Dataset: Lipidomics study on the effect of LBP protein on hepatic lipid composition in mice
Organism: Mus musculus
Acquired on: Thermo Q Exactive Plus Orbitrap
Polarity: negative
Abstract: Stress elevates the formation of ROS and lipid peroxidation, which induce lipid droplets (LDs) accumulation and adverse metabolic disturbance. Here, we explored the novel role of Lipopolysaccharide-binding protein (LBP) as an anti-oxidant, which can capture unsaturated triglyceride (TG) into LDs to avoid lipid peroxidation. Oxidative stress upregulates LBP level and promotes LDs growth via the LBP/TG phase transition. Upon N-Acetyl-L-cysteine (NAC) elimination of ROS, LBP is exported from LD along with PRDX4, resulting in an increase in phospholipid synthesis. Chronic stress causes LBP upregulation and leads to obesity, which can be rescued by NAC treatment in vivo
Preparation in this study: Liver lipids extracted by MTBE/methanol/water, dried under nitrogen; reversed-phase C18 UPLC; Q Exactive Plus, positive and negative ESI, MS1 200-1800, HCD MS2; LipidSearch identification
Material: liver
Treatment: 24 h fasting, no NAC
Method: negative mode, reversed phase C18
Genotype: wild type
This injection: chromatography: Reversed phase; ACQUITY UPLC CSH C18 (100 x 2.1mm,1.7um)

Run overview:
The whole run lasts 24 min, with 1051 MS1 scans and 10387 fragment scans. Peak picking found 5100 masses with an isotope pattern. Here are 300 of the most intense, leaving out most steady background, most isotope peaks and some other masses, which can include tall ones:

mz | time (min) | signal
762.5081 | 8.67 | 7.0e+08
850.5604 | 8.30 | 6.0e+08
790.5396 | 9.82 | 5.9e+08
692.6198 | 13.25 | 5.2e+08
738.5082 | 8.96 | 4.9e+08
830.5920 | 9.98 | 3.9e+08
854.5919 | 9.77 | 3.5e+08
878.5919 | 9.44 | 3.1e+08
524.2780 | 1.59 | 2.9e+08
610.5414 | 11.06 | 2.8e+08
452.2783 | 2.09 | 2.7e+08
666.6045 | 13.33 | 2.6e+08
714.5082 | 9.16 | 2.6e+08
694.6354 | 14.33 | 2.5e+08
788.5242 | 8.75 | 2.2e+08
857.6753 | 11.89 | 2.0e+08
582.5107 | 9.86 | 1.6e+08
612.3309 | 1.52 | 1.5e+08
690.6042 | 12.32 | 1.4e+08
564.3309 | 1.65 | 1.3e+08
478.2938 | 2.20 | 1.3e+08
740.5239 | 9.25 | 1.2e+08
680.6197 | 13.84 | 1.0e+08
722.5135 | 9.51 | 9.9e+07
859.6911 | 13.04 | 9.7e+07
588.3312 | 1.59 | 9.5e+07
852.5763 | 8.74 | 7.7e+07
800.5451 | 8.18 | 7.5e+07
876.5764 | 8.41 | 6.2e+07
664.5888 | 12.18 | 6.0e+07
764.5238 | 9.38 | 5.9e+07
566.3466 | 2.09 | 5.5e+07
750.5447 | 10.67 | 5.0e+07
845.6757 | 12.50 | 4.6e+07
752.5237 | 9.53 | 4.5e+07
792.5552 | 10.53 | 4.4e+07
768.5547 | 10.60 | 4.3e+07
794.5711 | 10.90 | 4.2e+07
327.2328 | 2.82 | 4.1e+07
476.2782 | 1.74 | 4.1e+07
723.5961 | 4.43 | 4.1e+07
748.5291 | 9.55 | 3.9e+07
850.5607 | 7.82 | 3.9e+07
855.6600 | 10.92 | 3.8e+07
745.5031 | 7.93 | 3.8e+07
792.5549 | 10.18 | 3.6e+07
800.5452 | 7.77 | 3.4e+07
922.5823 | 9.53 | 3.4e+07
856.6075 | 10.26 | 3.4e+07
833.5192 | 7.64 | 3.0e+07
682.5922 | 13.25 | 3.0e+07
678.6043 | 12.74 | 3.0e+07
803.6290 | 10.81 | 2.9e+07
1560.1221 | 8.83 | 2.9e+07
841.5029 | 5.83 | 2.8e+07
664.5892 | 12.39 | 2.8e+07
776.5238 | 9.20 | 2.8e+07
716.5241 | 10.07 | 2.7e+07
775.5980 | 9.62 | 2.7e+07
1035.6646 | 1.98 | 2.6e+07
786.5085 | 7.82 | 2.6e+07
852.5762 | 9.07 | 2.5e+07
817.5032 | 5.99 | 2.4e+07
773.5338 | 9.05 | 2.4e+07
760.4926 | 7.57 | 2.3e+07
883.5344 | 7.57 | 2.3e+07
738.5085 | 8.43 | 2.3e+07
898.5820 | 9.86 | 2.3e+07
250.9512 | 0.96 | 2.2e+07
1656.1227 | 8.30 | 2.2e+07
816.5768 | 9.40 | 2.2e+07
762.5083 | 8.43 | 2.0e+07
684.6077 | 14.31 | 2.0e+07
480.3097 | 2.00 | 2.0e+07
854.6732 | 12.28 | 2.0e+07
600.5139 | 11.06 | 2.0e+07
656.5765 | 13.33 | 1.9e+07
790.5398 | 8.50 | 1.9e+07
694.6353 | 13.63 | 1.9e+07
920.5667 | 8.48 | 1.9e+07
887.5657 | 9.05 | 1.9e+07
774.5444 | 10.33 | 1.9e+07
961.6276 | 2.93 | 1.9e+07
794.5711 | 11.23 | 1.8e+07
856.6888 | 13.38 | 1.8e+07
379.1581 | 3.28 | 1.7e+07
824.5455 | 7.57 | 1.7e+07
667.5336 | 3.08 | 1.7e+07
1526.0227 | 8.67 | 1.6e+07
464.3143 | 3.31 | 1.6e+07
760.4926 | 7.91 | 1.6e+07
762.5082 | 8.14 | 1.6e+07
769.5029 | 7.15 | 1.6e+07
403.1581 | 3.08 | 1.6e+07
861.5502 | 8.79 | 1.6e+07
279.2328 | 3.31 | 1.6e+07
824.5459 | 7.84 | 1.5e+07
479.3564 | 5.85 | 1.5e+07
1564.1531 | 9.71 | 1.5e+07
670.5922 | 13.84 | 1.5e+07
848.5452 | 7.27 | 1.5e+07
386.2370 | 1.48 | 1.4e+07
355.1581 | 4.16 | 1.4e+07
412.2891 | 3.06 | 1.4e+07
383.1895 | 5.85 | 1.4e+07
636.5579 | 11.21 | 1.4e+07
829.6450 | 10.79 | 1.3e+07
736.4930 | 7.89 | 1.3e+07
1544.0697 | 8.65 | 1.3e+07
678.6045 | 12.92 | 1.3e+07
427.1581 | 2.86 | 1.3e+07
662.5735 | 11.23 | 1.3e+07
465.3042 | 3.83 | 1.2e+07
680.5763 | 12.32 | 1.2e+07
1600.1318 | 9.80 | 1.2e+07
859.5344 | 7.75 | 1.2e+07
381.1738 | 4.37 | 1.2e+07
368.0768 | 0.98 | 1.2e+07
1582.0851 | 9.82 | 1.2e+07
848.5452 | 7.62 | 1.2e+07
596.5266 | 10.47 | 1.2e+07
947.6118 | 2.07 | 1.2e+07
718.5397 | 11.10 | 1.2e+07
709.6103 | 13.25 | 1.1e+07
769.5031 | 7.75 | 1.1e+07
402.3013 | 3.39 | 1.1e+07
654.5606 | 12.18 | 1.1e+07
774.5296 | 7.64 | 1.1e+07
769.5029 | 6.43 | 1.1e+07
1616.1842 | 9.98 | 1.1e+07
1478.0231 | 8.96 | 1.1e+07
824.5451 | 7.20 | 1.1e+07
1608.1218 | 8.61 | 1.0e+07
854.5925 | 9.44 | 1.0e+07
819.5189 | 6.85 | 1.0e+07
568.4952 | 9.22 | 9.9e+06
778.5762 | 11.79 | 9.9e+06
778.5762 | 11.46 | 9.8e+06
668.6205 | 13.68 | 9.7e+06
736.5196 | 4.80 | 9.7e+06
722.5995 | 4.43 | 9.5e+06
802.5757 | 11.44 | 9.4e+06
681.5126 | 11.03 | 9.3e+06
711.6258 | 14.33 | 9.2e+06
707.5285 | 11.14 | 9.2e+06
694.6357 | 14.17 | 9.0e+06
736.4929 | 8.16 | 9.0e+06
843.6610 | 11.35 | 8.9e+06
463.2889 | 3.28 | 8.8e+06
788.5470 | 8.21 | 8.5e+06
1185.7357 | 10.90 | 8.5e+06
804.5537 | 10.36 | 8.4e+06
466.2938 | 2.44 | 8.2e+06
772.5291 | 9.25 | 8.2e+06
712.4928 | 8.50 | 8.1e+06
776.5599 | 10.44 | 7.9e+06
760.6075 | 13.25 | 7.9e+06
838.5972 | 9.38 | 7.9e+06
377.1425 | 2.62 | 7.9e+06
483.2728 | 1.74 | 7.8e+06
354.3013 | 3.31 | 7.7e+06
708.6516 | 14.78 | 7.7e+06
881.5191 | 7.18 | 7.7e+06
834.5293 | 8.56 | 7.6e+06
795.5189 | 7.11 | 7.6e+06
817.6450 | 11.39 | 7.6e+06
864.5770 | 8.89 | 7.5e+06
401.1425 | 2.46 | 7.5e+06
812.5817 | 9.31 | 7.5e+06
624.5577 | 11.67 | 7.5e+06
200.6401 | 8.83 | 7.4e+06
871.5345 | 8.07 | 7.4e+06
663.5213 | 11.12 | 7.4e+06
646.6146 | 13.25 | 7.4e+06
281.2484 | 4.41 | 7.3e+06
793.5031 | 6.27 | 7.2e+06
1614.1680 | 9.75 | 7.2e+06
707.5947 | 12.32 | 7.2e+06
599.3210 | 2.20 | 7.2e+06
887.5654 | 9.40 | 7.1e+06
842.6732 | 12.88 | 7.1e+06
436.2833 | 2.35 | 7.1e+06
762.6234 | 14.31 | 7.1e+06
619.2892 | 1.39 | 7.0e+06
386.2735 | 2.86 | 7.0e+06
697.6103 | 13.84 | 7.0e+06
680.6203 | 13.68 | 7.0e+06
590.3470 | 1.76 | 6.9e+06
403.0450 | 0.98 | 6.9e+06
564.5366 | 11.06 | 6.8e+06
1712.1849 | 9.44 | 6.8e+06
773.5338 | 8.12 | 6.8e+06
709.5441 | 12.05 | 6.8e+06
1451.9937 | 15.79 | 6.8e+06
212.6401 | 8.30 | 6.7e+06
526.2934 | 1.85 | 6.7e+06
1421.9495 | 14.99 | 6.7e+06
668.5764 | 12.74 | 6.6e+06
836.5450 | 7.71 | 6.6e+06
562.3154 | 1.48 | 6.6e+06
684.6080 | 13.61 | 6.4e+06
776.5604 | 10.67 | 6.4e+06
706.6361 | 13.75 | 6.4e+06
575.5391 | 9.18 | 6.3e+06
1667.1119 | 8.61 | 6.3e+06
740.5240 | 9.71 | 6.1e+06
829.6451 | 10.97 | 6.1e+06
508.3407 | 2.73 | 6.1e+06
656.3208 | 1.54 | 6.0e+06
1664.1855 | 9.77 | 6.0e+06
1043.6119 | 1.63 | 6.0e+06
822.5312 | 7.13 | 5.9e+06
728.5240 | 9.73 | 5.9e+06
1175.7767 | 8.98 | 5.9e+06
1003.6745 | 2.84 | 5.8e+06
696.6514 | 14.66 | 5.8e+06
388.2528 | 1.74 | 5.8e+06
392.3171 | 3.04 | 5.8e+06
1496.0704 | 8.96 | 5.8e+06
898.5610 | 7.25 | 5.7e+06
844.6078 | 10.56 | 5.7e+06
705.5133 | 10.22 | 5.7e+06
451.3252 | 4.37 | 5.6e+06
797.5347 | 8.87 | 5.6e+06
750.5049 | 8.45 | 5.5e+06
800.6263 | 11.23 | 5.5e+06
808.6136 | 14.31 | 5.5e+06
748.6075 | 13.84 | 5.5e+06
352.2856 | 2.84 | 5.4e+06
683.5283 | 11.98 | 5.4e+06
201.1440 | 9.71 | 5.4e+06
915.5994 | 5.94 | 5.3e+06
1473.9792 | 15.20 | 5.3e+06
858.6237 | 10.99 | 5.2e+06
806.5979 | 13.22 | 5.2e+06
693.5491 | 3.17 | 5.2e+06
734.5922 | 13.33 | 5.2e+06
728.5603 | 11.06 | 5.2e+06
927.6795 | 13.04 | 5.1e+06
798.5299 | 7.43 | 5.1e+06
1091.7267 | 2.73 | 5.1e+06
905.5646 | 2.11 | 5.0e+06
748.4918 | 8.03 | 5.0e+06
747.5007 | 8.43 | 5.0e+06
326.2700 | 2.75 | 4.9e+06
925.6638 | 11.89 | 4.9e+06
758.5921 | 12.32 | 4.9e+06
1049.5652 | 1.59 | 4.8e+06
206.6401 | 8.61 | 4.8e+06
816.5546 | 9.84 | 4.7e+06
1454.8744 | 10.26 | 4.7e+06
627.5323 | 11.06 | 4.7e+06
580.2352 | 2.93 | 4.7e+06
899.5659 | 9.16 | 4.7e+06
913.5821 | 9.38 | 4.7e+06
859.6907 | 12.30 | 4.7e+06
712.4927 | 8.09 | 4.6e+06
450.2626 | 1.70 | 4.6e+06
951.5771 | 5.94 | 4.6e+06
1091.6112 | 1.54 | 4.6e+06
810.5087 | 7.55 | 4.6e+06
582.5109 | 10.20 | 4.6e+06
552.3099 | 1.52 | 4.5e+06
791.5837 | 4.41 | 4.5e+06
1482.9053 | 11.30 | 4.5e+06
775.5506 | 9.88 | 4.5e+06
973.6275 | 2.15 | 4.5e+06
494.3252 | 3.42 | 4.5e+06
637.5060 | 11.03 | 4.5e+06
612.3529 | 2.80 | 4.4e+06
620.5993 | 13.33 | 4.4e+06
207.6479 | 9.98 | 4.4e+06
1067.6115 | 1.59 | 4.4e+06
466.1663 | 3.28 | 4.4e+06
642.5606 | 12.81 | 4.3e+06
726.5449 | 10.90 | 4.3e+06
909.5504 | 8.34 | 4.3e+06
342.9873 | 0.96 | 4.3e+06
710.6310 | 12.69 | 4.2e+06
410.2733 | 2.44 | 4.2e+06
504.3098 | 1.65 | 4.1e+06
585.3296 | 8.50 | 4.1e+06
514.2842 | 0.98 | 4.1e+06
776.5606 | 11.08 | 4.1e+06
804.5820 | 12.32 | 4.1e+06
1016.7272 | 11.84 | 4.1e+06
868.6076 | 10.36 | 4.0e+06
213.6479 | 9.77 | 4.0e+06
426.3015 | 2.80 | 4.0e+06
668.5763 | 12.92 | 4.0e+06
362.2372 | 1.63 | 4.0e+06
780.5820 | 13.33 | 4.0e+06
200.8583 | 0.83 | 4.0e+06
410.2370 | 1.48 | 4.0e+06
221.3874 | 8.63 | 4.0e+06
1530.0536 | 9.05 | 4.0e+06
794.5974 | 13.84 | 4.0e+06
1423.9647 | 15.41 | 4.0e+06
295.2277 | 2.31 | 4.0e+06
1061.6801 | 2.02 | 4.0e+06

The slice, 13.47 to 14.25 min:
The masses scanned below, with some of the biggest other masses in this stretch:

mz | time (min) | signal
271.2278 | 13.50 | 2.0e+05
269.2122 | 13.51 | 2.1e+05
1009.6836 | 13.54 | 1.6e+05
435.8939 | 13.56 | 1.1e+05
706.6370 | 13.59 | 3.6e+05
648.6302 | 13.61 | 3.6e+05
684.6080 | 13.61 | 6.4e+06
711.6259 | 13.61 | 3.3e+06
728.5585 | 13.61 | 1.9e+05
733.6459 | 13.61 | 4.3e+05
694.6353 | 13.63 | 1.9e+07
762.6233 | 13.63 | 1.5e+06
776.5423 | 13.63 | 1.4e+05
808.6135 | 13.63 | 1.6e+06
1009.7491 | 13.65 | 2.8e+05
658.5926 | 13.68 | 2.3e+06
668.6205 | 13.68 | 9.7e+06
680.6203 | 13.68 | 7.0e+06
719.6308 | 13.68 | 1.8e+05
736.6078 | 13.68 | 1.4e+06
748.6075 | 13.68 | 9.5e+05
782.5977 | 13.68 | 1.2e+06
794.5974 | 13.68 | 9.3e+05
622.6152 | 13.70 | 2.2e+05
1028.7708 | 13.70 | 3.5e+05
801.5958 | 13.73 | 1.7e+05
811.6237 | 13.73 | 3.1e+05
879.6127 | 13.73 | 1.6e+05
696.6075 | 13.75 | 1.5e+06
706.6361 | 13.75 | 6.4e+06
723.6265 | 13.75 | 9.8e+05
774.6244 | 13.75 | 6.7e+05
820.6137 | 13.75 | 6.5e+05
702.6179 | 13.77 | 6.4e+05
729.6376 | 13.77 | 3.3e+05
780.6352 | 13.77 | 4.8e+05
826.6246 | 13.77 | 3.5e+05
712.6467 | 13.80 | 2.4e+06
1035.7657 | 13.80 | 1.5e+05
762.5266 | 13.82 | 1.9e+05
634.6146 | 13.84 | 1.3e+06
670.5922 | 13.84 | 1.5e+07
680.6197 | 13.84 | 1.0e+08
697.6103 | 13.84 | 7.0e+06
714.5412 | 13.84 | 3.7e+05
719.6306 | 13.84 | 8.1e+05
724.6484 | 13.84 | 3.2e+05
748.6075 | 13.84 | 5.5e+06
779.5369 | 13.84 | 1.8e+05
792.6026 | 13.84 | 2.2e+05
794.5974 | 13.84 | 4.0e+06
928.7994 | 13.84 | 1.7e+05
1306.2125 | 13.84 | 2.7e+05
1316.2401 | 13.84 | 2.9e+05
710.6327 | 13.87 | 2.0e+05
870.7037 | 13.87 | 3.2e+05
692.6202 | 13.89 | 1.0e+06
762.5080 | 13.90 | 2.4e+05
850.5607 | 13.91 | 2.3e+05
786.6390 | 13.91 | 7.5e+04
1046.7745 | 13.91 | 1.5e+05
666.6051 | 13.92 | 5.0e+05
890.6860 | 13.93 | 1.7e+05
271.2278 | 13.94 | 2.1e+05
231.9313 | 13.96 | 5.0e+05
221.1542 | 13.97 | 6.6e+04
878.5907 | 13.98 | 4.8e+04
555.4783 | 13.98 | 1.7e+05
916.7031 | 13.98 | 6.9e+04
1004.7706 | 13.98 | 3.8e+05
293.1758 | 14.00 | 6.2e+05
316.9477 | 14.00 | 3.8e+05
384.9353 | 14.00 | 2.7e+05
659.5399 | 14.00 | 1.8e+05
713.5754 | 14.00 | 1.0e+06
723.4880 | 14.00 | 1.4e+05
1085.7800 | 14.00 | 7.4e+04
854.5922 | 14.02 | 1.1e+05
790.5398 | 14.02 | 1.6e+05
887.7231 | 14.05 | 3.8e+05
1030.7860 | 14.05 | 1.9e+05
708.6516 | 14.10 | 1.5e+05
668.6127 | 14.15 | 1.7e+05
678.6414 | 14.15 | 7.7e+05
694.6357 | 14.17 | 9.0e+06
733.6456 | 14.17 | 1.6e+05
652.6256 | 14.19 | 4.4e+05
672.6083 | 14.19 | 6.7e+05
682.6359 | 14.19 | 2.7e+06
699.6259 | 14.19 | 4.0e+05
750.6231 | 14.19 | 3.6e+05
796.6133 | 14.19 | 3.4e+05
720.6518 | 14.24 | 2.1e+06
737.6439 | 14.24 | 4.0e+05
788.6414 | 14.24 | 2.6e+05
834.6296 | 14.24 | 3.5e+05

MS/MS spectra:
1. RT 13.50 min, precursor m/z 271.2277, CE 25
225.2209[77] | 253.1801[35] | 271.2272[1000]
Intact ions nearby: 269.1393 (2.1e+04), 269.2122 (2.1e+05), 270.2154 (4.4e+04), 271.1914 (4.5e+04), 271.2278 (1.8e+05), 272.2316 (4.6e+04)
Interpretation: Composition C16H31O3-; not identified further. A better scan would help confirm this.

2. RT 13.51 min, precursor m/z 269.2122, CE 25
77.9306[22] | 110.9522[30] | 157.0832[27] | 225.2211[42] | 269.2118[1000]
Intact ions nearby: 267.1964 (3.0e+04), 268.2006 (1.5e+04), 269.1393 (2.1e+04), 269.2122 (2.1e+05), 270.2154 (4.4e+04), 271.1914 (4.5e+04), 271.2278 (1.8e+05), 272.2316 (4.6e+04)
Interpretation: Ion formula probably C16H29O3-.

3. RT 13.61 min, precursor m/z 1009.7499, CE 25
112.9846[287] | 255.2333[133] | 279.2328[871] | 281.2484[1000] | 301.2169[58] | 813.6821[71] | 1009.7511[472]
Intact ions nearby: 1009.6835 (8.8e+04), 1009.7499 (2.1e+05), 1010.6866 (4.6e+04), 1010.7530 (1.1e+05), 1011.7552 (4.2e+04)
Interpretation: Likely formula C58H107O11P ([M-H]-, ion C58H106O11P-). Likely class: Glycerophospholipids.
Peak formulas, by exact mass: 255.2333 C16H31O2-; 279.2328 C18H31O2-; 281.2484 C18H33O2-; 301.2169 C20H29O2-; 1009.7511 C58H106O11P- (precursor)

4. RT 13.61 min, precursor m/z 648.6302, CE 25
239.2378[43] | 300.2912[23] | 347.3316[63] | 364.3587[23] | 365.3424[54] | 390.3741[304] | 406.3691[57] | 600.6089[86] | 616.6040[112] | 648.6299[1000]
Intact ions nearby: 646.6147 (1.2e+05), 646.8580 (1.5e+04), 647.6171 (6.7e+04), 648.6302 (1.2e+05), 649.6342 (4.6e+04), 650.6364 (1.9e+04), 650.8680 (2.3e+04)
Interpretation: Composition C42H82NO3-; not identified further.
Peak formulas, by exact mass: 239.2378 C16H31O-; 300.2912 C18H38NO2-; 347.3316 C24H43O-; 364.3587 C24H46NO-; 365.3424 C24H45O2-; 390.3741 C26H48NO-; 406.3691 C26H48NO2-; 600.6089 C41H78NO-; 616.6040 C41H78NO2-; 648.6299 C42H82NO3- (precursor)

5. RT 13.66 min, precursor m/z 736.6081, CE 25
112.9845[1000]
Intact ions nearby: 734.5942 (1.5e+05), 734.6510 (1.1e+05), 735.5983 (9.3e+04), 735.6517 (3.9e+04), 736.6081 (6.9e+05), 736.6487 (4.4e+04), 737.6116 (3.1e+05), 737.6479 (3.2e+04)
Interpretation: Composition C42H83NNaO7-; not identified further. This ion alone may not settle the call.
Peak formulas, by exact mass: 112.9845 C2H2NaO4-

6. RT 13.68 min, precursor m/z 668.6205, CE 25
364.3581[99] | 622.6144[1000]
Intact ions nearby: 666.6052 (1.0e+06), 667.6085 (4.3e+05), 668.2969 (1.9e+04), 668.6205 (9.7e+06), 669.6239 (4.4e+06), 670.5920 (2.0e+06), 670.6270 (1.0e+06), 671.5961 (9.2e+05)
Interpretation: Composition C41H82NO5-; not identified further. Likely class: Sphingolipids.
Peak formulas, by exact mass: 364.3581 C24H46NO-; 622.6144 C40H80NO3-

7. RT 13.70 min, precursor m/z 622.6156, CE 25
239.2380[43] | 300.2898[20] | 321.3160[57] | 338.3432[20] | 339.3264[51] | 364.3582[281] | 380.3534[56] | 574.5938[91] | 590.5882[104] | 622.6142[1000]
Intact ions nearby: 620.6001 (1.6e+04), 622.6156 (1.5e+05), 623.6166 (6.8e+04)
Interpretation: Comes out with scan 6, and the two masses fit one molecule, C40H81NO3, as [M+HCOO]- there and [M-H]- here. That would make the ion C40H80NO3-.
Peak formulas, by exact mass: 239.2380 C16H31O-; 300.2898 C18H38NO2-; 321.3160 C22H41O-; 338.3432 C22H44NO-; 339.3264 C22H43O2-; 364.3582 C24H46NO-; 380.3534 C24H46NO2-; 574.5938 C39H76NO-; 590.5882 C39H76NO2-; 622.6142 C40H80NO3- (precursor)

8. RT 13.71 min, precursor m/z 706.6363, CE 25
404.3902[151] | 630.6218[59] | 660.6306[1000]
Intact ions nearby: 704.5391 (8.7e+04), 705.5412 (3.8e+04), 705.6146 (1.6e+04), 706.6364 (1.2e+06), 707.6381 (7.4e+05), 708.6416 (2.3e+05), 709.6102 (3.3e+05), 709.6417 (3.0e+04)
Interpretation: Composition C44H84NO5-; not identified further. Likely class: Sphingolipids.
Peak formulas, by exact mass: 404.3902 C27H50NO-; 660.6306 C43H82NO3-

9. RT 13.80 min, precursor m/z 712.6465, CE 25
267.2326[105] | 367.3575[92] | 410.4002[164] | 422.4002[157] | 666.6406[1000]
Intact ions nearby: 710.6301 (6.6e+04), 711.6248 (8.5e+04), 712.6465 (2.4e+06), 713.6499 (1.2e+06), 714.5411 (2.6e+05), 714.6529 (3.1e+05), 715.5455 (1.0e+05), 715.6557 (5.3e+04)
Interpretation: Composition C43H86NO6-; not identified further. Likely class: Sphingolipids.
Peak formulas, by exact mass: 267.2326 C17H31O2-; 367.3575 C24H47O2-; 410.4002 C26H52NO2-; 422.4002 C27H52NO2-; 666.6406 C42H84NO4-

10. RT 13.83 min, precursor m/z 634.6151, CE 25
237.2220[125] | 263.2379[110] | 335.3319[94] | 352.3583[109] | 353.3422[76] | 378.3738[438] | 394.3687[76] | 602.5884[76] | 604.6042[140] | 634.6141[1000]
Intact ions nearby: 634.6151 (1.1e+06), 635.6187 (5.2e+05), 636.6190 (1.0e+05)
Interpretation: Composition C41H80NO3-; not identified further. Likely class: Sphingolipids.
Peak formulas, by exact mass: 237.2220 C16H29O-; 263.2379 C18H31O-; 335.3319 C23H43O-; 352.3583 C23H46NO-; 353.3422 C23H45O2-; 378.3738 C25H48NO-; 394.3687 C25H48NO2-; 602.5884 C40H76NO2-; 604.6042 C40H78NO2-; 634.6141 C41H80NO3- (precursor)

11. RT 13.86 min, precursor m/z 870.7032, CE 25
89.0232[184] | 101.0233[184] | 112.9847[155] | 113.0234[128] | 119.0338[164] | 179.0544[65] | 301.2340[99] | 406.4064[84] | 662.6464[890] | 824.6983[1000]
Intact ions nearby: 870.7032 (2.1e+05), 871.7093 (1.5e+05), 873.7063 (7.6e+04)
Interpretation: Composition C50H96NO10-; not identified further.
Peak formulas, by exact mass: 113.0234 C5H5O3-; 662.6464 C43H84NO3-; 824.6983 C49H94NO8-

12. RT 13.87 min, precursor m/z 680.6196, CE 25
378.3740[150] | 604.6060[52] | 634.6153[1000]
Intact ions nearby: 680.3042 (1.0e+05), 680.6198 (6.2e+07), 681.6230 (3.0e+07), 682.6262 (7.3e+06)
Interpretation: Appears at about the same time as scan 10, and together they fit one molecule, C41H81NO3, as [M-H]- there and [M+HCOO]- here. That would make the ion C42H82NO5-.
Peak formulas, by exact mass: 378.3740 C25H48NO-; 634.6153 C41H80NO3-

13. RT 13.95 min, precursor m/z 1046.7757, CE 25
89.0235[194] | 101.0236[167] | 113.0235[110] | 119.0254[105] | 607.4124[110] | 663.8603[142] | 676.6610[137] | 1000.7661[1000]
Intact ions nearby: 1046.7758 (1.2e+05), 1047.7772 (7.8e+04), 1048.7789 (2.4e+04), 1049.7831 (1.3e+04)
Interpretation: Likely formula C56H107NO13 ([M+HCOO]-, ion C57H108NO15-). Likely class: Sphingolipids.
Peak formulas, by exact mass: 89.0235 C3H5O3-; 101.0236 C4H5O3-; 113.0235 C5H5O3-; 676.6610 C44H86NO3-; 1000.7661 C56H106NO13-

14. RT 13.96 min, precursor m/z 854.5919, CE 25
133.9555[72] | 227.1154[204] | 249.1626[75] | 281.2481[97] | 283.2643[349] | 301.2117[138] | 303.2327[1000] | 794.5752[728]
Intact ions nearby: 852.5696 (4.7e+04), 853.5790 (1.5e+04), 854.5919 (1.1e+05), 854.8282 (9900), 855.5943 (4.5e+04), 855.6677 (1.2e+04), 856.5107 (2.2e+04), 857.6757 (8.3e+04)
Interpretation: Lipid PC 38:4 (C46H84NO8P, [M+HCOO]-); chains and positions are not fixed.
Peak formulas, by exact mass: 227.1154 C11H17NO4-•; 249.1626 C12H26O3P-; 281.2481 C18H33O2-; 283.2643 C18H35O2-; 303.2327 C20H31O2-

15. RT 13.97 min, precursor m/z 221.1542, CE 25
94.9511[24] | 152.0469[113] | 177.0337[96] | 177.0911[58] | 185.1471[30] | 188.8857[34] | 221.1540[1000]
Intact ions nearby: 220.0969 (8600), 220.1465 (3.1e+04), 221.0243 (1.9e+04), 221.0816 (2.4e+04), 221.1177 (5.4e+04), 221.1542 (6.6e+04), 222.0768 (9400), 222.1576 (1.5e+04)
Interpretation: Composition C14H21O2-; not identified further. May be an in-source fragment. The spectrum may be mixed.

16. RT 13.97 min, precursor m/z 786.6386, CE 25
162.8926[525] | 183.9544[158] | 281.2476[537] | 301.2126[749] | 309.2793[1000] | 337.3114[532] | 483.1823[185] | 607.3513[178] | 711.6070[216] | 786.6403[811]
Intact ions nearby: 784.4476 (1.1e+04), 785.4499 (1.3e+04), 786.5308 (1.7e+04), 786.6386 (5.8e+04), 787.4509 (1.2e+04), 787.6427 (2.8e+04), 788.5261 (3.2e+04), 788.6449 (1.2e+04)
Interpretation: Probably PE O-40:1, C45H90NO7P, as [M-H]-.
Peak formulas, by exact mass: 281.2476 C18H33O2-; 309.2793 C20H37O2-; 337.3114 C22H41O2-; 711.6070 C43H84O5P-; 786.6403 C45H89NO7P- (precursor)

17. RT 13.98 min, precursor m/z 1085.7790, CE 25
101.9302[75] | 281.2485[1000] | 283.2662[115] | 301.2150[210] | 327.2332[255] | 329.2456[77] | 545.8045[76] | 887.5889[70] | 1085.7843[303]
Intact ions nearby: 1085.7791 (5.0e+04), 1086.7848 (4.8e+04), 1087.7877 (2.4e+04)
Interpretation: Likely formula C64H111O11P ([M-H]-, ion C64H110O11P-). Likely class: Glycerophospholipids. A better scan would help confirm this.
Peak formulas, by exact mass: 281.2485 C18H33O2-; 327.2332 C22H31O2-; 1085.7843 C64H110O11P- (precursor)

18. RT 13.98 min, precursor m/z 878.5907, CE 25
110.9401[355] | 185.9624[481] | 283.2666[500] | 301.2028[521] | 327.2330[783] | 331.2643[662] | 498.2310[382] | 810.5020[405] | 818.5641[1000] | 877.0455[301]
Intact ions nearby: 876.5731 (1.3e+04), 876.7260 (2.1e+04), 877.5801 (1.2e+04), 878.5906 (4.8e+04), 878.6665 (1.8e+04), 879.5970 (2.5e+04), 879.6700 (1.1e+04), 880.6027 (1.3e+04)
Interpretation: Ion formula probably C49H85NO10P-.

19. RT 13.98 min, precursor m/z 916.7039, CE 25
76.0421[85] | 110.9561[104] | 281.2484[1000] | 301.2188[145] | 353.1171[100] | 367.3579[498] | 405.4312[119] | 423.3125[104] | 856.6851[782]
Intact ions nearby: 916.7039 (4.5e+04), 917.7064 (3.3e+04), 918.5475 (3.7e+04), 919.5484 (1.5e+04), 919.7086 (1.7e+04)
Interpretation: Composition C51H99NO10P-; not identified further. Likely class: Glycerophospholipids.
Peak formulas, by exact mass: 281.2484 C18H33O2-; 367.3579 C24H47O2-; 423.3125 C25H43O5-

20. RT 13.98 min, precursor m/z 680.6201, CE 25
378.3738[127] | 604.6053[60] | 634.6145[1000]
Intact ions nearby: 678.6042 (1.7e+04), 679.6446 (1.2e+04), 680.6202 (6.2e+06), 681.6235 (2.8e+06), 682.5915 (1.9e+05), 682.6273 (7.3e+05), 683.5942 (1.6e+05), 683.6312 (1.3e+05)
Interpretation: Appears at about the same time as scan 10, and the two masses fit one molecule, C41H81NO3, as [M-H]- there and [M+HCOO]- here. So this ion is probably C42H82NO5-.
Peak formulas, by exact mass: 378.3738 C25H48NO-; 634.6145 C41H80NO3-

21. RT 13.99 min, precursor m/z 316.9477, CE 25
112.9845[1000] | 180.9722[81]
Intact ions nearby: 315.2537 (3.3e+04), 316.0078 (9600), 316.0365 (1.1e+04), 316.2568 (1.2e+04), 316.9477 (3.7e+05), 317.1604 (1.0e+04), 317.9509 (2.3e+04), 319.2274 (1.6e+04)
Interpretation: Reads as inorganic or metal-containing ion.

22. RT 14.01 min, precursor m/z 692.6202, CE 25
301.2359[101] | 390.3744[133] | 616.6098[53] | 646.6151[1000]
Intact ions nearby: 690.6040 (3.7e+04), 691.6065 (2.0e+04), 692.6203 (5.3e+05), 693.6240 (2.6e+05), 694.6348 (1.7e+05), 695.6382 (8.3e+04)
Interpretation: Composition C43H82NO5-; not identified further. Likely class: Sphingolipids.
Peak formulas, by exact mass: 390.3744 C26H48NO-; 646.6151 C42H80NO3-

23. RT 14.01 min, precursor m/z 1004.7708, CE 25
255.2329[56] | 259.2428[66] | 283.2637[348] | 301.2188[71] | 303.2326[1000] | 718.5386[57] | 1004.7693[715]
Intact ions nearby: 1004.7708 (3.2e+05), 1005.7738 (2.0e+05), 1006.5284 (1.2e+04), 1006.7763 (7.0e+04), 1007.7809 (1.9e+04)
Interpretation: Likely formula C59H108NO9P ([M-H]-, ion C59H107NO9P-).
Peak formulas, by exact mass: 255.2329 C16H31O2-; 259.2428 C19H31-; 283.2637 C18H35O2-; 303.2326 C20H31O2-; 718.5386 C39H77NO8P-; 1004.7693 C59H107NO9P- (precursor)

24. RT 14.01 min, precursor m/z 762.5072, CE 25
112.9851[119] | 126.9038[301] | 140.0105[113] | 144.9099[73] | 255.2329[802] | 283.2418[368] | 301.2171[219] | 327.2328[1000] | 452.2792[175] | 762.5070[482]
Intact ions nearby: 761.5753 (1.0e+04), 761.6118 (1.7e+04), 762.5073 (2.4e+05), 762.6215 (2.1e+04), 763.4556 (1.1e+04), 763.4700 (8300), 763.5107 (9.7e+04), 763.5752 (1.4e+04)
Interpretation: Lipid: PE 16:0_22:6 (C43H74NO8P, [M-H]-).
Peak formulas, by exact mass: 140.0105 C6H4O4-•; 255.2329 C16H31O2-; 301.2171 C20H29O2-; 327.2328 C22H31O2-; 762.5070 C43H73NO8P- (precursor)

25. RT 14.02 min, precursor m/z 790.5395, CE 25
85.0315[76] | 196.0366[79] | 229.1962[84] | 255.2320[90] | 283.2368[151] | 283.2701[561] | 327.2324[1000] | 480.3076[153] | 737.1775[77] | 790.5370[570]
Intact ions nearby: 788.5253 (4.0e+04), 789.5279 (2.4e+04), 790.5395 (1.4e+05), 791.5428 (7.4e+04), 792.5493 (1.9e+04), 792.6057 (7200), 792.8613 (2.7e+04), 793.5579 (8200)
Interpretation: Likely formula C45H78NO8P ([M-H]-, ion C45H77NO8P-). Likely class: Glycerophospholipids.
Peak formulas, by exact mass: 229.1962 C17H25-; 255.2320 C16H31O2-; 327.2324 C22H31O2-; 790.5370 C45H77NO8P- (precursor)

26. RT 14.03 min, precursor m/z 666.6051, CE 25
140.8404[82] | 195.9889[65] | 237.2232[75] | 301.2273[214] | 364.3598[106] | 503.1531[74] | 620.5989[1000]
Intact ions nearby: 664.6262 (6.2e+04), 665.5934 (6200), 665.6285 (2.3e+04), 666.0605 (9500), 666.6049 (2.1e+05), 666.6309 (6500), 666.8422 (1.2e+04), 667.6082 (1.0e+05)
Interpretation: Composition C41H80NO5-; not identified further. Likely class: Sphingolipids.
Peak formulas, by exact mass: 237.2232 C16H29O-; 620.5989 C40H78NO3-

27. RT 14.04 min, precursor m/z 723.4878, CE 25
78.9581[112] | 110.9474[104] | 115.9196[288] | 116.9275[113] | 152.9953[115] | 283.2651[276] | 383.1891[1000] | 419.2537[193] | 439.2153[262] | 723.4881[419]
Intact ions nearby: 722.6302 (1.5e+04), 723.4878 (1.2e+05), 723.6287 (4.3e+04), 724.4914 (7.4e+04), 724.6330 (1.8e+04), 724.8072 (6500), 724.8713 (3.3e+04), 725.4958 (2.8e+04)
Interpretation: Candidate ion formulas, none certain: C43H68N2O5P-, score 0.16. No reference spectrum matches.

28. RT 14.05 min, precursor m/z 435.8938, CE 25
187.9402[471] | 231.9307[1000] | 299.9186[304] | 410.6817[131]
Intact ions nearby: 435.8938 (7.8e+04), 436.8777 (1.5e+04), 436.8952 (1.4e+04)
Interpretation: Reads as inorganic or metal-containing ion.

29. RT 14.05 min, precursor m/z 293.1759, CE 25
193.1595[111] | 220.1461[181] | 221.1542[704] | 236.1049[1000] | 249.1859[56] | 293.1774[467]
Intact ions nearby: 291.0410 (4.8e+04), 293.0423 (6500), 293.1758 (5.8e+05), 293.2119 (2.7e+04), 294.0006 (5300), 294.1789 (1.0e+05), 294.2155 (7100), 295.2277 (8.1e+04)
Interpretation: Composition C17H25O4-; not identified further.
Peak formulas, by exact mass: 193.1595 C13H21O-; 220.1461 C14H20O2-•; 221.1542 C14H21O2-; 236.1049 C13H16O4-•; 249.1859 C16H25O2-; 293.1774 C17H25O4- (precursor)

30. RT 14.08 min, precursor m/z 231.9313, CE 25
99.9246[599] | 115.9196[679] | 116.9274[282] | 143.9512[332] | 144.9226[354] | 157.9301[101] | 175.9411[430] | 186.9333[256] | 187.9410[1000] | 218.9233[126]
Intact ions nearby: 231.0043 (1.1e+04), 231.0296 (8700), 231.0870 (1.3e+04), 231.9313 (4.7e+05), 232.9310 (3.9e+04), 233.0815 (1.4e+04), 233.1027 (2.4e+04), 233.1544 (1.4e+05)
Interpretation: Reads as inorganic or metal-containing ion.

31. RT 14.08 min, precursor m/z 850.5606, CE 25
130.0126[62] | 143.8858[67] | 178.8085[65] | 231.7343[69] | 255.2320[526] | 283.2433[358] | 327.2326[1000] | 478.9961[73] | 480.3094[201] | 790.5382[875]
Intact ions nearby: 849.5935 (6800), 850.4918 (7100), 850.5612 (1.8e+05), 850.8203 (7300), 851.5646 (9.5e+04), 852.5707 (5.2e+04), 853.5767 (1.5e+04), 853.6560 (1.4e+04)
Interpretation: PC 16:0_22:6, C46H80NO8P, [M+HCOO]-; phosphatidylcholine by its class-specific fragments. Chain lengths come from the fragments; sn-positions and double-bond positions are open.
Peak formulas, by exact mass: 255.2320 C16H31O2-; 283.2433 C21H31-; 327.2326 C22H31O2-; 480.3094 C23H47NO7P-; 790.5382 C45H77NO8P-

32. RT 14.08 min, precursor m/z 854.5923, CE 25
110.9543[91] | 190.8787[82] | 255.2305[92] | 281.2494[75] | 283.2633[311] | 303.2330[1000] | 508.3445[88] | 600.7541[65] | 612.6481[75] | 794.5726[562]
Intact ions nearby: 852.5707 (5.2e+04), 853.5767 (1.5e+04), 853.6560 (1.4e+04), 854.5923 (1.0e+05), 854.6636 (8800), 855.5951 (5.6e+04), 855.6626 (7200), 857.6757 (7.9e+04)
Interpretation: Level 3: PC 18:0_20:4 | C46H84NO8P | [M+HCOO]-.
Peak formulas, by exact mass: 283.2633 C18H35O2-; 303.2330 C20H31O2-

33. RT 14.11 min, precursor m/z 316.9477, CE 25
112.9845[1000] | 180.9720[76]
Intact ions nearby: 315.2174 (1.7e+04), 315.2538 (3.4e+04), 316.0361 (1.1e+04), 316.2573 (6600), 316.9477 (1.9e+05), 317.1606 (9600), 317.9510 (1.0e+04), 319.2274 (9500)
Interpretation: Reads as inorganic or metal-containing ion.

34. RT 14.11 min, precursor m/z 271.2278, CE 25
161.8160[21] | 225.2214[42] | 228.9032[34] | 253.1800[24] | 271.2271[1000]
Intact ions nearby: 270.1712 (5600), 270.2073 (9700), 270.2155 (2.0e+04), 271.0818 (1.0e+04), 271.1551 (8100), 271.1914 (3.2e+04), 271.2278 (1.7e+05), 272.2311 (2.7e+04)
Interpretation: Composition C16H31O3-; not identified further.

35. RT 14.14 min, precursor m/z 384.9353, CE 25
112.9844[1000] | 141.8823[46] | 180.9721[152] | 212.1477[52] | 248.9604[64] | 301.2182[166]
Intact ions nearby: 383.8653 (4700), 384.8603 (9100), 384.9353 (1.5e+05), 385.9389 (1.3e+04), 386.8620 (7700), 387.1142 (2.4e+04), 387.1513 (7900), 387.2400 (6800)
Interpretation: Likely salt cluster ion: C6O6F9Na2-.

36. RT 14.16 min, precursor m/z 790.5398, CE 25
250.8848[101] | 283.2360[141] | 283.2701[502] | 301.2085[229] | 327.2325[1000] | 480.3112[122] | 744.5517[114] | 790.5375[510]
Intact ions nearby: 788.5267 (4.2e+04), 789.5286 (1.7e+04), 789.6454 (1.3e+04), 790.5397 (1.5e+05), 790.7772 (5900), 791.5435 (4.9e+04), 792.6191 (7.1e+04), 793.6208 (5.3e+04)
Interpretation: Likely formula C45H78NO8P ([M-H]-, ion C45H77NO8P-). Likely class: Glycerophospholipids.
Peak formulas, by exact mass: 327.2325 C22H31O2-; 480.3112 C30H42NO4-; 790.5375 C45H77NO8P- (precursor)

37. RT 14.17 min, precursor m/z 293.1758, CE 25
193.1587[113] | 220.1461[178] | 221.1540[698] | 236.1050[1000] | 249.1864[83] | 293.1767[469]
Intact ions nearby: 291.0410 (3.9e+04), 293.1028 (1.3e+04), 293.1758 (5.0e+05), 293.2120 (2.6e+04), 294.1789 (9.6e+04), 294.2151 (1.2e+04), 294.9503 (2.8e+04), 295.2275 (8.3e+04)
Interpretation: Composition C17H25O4-; not identified further.
Peak formulas, by exact mass: 193.1587 C13H21O-; 220.1461 C14H20O2-•; 221.1540 C14H21O2-; 236.1050 C13H16O4-•; 249.1864 C16H25O2-; 293.1767 C17H25O4- (precursor)

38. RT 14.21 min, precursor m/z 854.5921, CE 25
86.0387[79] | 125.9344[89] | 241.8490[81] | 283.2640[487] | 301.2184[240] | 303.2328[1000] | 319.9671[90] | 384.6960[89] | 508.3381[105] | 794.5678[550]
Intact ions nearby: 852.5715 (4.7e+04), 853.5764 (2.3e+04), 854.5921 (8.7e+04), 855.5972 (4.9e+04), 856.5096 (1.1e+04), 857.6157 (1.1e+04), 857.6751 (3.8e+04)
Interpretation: phosphatidylcholine; PC 18:0_20:4; C46H84NO8P; [M+HCOO]-.
Peak formulas, by exact mass: 283.2640 C18H35O2-; 303.2328 C20H31O2-; 794.5678 C45H81NO8P-

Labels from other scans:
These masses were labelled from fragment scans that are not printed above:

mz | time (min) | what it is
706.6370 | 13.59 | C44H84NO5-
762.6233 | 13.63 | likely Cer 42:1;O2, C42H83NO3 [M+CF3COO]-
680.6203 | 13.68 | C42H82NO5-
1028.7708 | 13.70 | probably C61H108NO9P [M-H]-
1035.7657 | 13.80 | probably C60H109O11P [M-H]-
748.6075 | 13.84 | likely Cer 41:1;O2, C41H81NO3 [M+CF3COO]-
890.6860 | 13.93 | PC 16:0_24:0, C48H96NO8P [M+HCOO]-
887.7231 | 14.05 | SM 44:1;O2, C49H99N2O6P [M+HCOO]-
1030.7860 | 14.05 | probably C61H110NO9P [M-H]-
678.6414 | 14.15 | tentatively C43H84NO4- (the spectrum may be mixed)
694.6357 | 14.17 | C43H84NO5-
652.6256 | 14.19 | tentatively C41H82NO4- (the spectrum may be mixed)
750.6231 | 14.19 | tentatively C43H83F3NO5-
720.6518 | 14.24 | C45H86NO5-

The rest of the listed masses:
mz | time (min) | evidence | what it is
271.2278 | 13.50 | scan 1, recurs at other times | probably C16H31O3- (perhaps background, or a peak's tail)
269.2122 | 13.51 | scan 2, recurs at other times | tentatively C16H29O3- (perhaps background, or a peak's tail)
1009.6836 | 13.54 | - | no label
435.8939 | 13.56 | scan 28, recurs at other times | probably an inorganic or metal-containing ion (perhaps background, or a peak's tail)
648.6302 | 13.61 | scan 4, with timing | probably [M-H]- of the molecule that gives 762.6233 (likely Cer 42:1;O2)
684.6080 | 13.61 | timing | probably [M+Cl]- of the molecule that gives 762.6233 (likely Cer 42:1;O2)
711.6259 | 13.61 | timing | probably [M+NO3]- of the molecule that gives 762.6233 (likely Cer 42:1;O2)
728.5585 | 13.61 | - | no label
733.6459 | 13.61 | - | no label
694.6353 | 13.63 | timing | probably [M+HCOO]- of the molecule that gives 762.6233 (likely Cer 42:1;O2)
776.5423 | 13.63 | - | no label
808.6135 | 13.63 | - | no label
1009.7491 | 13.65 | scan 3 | probably C58H107O11P [M-H]-
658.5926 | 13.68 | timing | probably [M+Cl]- of the molecule that gives 668.6205 (C40H81NO3)
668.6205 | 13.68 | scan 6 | C41H82NO5-, which with 622.6152, 658.5926 and 736.6078 fits [M+HCOO]- of C40H81NO3
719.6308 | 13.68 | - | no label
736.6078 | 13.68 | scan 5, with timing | probably [M+HCOO+HCOONa]- of the molecule that gives 668.6205 (C40H81NO3)
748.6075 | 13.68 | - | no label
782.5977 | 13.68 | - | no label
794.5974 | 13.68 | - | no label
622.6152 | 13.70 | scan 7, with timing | probably [M-H]- of the molecule that gives 668.6205 (C40H81NO3)
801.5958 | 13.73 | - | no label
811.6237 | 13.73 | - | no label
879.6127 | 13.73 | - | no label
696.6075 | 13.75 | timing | probably [M+Cl]- of the molecule that gives 706.6361 (C43H83NO3)
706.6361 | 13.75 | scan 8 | C44H84NO5-, which with 696.6075, 723.6265 and 774.6244 fits [M+HCOO]- of C43H83NO3
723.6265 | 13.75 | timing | probably [M+NO3]- of the molecule that gives 706.6361 (C43H83NO3)
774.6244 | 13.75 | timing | probably [M+HCOO+HCOONa]- of the molecule that gives 706.6361 (C43H83NO3)
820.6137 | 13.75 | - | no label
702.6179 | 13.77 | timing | probably [M+Cl]- of the molecule that gives 712.6467 (C42H85NO4)
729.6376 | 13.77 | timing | probably [M+NO3]- of the molecule that gives 712.6467 (C42H85NO4)
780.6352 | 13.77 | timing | probably [M+HCOO+HCOONa]- of the molecule that gives 712.6467 (C42H85NO4)
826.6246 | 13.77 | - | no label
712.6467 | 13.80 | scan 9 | C43H86NO6-, which with 702.6179, 729.6376 and 780.6352 fits [M+HCOO]- of C42H85NO4
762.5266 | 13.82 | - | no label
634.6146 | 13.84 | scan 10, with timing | probably [M-H]- of the molecule that gives 748.6075 (likely Cer 41:1;O2)
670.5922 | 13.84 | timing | probably [M+Cl]- of the molecule that gives 748.6075 (likely Cer 41:1;O2)
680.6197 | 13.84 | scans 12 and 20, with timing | probably [M+HCOO]- of the molecule that gives 748.6075 (likely Cer 41:1;O2)
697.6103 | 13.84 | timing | probably [M+NO3]- of the molecule that gives 748.6075 (likely Cer 41:1;O2)
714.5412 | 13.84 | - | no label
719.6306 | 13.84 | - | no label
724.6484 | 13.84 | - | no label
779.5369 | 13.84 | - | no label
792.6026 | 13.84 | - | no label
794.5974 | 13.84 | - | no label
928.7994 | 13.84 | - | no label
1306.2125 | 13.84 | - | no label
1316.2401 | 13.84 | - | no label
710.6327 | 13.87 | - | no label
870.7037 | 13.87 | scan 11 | C50H96NO10-
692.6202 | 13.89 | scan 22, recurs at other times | C43H82NO5- (perhaps background, or a peak's tail)
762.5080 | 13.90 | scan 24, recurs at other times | PE 16:0_22:6, C43H74NO8P [M-H]- (perhaps background, or a peak's tail)
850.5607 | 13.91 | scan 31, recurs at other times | PC 16:0_22:6, C46H80NO8P [M+HCOO]- (perhaps background, or a peak's tail)
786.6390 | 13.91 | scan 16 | likely PE O-40:1, C45H90NO7P [M-H]-
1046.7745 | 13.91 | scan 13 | probably C56H107NO13 [M+HCOO]-
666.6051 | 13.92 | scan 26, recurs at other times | C41H80NO5- (perhaps background, or a peak's tail)
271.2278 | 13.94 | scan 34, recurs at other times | probably C16H31O3- (perhaps background, or a peak's tail)
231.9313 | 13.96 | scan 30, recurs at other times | probably an inorganic or metal-containing ion (perhaps background, or a peak's tail)
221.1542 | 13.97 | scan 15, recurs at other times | probably C14H21O2- (the spectrum may be mixed) (perhaps background, or a peak's tail)
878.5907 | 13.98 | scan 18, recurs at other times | tentatively C49H85NO10P- (perhaps background, or a peak's tail)
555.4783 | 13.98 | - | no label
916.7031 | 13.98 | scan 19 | C51H99NO10P-
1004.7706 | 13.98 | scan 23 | probably C59H108NO9P [M-H]-
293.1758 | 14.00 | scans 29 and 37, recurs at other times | C17H25O4- (perhaps background, or a peak's tail)
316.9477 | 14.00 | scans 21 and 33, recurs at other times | probably an inorganic or metal-containing ion (perhaps background, or a peak's tail)
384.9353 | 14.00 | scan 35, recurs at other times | probably a salt cluster ion (perhaps background, or a peak's tail)
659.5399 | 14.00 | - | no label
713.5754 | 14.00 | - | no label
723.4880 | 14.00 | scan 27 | no label
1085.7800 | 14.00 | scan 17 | probably C64H111O11P [M-H]-
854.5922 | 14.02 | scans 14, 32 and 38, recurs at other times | PC 38:4, C46H84NO8P [M+HCOO]- (perhaps background, or a peak's tail)
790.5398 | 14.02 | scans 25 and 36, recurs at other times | probably C45H78NO8P [M-H]- (perhaps background, or a peak's tail)
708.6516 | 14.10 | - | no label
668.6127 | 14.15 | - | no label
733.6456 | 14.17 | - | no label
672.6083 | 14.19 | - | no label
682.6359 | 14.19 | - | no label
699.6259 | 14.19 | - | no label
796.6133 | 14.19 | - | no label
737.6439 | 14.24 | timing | probably [M+NO3]- of the molecule that gives 720.6518 (C44H85NO3)
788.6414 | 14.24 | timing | probably [M+HCOO+HCOONa]- of the molecule that gives 720.6518 (C44H85NO3)
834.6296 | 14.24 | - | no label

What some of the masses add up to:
- At 13.63 min, 5 masses probably come from one molecule, likely Cer 42:1;O2 (C42H83NO3): 762.6233 [M+CF3COO]-, 648.6302 [M-H]-, 694.6353 [M+HCOO]-, 684.6080 [M+Cl]- and 711.6259 [M+NO3]-.
- At 13.68 min, 4 masses probably come from one molecule, C40H81NO3: 668.6205 [M+HCOO]-, 622.6152 [M-H]-, 658.5926 [M+Cl]- and 736.6078 [M+HCOO+HCOONa]-.
- At 13.75 min, 4 masses probably come from one molecule, C43H83NO3: 706.6361 [M+HCOO]-, 696.6075 [M+Cl]-, 723.6265 [M+NO3]- and 774.6244 [M+HCOO+HCOONa]-.
- At 13.80 min, 4 masses probably come from one molecule, C42H85NO4: 712.6467 [M+HCOO]-, 702.6179 [M+Cl]-, 729.6376 [M+NO3]- and 780.6352 [M+HCOO+HCOONa]-.
- At 13.84 min, 5 masses probably come from one molecule, likely Cer 41:1;O2 (C41H81NO3): 748.6075 [M+CF3COO]-, 634.6146 [M-H]-, 680.6197 [M+HCOO]-, 670.5922 [M+Cl]- and 697.6103 [M+NO3]-.
- At 14.24 min, 3 masses probably come from one molecule, C44H85NO3: 720.6518 [M+HCOO]-, 737.6439 [M+NO3]- and 788.6414 [M+HCOO+HCOONa]-.